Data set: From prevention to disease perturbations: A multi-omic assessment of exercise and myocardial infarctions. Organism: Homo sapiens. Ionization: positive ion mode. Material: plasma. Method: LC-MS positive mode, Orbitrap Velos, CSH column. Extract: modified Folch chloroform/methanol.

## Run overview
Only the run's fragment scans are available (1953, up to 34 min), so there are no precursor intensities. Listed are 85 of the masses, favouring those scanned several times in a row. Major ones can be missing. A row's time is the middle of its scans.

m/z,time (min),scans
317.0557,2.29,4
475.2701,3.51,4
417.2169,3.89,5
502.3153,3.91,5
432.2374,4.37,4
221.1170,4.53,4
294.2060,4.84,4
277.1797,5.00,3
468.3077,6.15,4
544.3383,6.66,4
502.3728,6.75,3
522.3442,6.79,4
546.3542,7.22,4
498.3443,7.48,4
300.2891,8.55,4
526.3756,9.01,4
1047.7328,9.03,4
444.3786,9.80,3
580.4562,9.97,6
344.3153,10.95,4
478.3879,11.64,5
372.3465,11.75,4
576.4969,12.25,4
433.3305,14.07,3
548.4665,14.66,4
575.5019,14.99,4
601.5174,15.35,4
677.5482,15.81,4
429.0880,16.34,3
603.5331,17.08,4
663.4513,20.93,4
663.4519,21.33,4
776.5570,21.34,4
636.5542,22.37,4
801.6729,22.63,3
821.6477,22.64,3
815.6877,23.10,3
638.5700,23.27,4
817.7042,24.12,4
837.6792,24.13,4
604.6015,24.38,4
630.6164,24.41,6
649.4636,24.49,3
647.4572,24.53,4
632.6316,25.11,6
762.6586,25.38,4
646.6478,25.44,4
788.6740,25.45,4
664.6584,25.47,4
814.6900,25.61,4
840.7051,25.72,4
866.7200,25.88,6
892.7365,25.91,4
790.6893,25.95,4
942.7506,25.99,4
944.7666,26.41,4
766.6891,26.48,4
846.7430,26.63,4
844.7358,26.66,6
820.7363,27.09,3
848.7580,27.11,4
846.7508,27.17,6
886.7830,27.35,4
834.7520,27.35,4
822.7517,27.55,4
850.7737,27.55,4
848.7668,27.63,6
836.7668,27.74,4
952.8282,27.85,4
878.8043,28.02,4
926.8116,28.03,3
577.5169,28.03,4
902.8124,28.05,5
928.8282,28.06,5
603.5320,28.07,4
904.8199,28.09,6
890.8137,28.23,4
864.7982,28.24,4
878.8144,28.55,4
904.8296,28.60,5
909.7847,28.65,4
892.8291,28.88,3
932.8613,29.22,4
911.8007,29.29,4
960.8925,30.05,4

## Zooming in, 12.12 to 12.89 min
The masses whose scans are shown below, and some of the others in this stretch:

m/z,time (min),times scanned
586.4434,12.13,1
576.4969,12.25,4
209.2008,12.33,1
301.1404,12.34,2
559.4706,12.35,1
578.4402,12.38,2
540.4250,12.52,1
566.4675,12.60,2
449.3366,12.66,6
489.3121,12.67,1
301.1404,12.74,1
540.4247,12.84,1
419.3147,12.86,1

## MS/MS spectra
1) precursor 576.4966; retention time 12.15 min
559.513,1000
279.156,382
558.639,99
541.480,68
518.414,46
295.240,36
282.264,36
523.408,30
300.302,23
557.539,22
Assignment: Composition C36H66NO4+; not identified further. This scan alone may not settle the call. Much of the strong signal is not assigned to this ion.

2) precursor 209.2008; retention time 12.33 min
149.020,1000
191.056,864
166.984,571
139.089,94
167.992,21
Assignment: Likely siloxane background ion. This scan alone may not settle the call. (p = 0.93)

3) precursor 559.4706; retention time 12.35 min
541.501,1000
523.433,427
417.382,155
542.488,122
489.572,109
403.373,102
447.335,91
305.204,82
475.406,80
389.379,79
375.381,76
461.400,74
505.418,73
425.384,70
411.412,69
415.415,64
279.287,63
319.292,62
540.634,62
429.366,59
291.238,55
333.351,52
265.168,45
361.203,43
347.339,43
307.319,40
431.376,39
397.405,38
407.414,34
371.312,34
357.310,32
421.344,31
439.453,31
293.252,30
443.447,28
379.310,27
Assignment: Ion formula probably C36H63O4+. This ion alone may not settle the call. Much of the strong signal is not assigned to this ion.

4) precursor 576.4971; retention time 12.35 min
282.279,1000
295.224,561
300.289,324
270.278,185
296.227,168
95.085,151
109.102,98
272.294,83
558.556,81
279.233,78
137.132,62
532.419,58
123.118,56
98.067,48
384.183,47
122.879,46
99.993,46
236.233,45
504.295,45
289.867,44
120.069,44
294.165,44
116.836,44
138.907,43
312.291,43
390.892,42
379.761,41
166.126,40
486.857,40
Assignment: Tentatively the lipid Cer 36:4;O3 (C36H65NO4, [M+H]+). (p = 0.68).
Assigned peaks: 95.085: C7H11+; 109.102: C8H13+; 137.132: C10H17+; 270.278: C17H36NO+; 272.294: C17H38NO+; 282.279: C18H36NO+; 300.289: C18H38NO2+

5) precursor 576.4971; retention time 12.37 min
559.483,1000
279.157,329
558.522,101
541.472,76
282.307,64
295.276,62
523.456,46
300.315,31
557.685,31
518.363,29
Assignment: Ion formula probably C36H66NO4+. This scan alone may not settle the call. Much of the strong signal is not assigned to this ion.

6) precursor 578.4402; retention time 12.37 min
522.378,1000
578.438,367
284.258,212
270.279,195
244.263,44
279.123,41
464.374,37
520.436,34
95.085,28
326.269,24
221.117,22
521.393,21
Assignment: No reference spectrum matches. Ranked ion formulas (unconfirmed): C34H60NO6+ 0.87. If C34H60NO6+: fragment formulas: 522.378 C30H52NO6+, 284.258 C17H34NO2+, 279.123 C15H19O5+, 270.279 C17H36NO+, 244.263 C15H34NO+. Losses from the precursor: C4H8 to 522.378.

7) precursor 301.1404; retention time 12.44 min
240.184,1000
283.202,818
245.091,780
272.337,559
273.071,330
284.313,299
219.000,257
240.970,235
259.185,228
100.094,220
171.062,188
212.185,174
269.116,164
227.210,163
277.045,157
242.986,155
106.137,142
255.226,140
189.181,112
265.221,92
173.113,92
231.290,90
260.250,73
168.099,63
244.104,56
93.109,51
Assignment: Ion formula probably C16H22NaO4+. This scan alone may not settle the call.

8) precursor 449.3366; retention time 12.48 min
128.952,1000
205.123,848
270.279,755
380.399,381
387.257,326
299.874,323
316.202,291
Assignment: Ion formula probably C26H45N2O4+. This scan alone may not settle the call.

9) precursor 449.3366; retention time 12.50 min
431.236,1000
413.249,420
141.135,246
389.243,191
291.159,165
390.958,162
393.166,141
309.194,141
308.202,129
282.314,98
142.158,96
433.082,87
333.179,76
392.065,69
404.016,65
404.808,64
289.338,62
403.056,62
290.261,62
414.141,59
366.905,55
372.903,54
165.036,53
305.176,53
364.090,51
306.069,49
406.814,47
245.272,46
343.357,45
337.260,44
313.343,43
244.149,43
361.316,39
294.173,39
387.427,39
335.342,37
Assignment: Ion formula probably C26H45N2O4+. This scan alone may not settle the call. Much of the strong signal is not assigned to this ion.

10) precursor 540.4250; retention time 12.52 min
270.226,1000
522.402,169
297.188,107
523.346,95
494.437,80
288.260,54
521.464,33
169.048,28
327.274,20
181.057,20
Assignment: Ion formula probably C31H58NO6+. This scan alone may not settle the call. Much of the strong signal is not assigned to this ion.

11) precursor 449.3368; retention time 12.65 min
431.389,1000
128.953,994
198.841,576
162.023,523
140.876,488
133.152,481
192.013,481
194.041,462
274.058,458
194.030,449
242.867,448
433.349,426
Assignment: Ion formula probably C26H45N2O4+. This scan alone may not settle the call.

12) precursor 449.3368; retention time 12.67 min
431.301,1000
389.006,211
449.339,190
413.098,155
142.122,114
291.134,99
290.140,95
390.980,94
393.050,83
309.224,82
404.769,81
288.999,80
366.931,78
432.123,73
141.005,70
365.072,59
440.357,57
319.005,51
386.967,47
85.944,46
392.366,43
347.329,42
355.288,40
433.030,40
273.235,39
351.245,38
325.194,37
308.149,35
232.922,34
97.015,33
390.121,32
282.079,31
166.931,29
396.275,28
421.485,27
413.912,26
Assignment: Ion formula probably C26H45N2O4+. This scan alone may not settle the call. (p = 0.77).
Assigned peaks: 142.122: C8H16NO+; 431.301: C26H41NO4+•; 449.339: C26H45N2O4+ (precursor)

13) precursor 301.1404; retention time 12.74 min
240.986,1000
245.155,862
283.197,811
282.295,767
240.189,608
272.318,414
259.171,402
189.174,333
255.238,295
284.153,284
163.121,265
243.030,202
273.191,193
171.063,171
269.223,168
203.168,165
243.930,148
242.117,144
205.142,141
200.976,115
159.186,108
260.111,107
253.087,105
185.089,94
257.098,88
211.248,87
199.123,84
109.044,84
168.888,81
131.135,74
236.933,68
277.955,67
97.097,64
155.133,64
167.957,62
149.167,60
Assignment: Ion formula probably C16H22NaO4+.

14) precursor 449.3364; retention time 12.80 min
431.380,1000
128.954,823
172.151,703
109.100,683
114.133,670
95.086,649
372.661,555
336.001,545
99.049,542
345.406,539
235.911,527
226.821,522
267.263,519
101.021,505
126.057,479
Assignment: Ion formula probably C26H45N2O4+. This scan alone may not settle the call.

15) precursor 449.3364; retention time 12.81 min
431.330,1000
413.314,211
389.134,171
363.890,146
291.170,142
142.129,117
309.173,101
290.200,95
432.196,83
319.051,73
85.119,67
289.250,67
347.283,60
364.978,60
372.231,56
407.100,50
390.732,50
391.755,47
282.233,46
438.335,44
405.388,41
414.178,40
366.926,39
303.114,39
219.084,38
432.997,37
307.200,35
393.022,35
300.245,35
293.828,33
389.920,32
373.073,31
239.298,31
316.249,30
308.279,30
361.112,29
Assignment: Ion formula probably C26H45N2O4+.

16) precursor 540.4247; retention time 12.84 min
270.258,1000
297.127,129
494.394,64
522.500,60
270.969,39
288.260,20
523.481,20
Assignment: Ion formula probably C31H58NO6+. This scan alone may not settle the call. Much of the strong signal is not assigned to this ion.

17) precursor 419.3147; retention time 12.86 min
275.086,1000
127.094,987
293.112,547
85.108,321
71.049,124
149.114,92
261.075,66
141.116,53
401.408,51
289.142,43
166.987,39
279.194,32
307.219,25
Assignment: Ion formula probably C26H43O4+. This scan alone may not settle the call. Much of the strong signal is not assigned to this ion.

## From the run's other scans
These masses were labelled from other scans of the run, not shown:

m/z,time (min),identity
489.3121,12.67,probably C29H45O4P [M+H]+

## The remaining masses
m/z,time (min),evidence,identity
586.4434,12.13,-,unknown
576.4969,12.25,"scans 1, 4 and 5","tentatively Cer 36:4;O3, C36H65NO4 [M+H]+"
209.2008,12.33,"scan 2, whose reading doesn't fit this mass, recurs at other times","unknown (perhaps background, or a peak's tail)"
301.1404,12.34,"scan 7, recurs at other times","tentatively C16H22NaO4+ (perhaps background, or a peak's tail)"
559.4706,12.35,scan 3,tentatively C36H63O4+ (the spectrum may be mixed)
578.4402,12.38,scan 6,unknown
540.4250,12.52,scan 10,tentatively C31H58NO6+ (the spectrum may be mixed)
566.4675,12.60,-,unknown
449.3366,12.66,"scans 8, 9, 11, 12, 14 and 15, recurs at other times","tentatively C26H45N2O4+ (perhaps background, or a peak's tail)"
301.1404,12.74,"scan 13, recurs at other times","tentatively C16H22NaO4+ (perhaps background, or a peak's tail)"
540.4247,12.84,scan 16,tentatively C31H58NO6+ (the spectrum may be mixed)
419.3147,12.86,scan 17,tentatively C26H43O4+ (the spectrum may be mixed)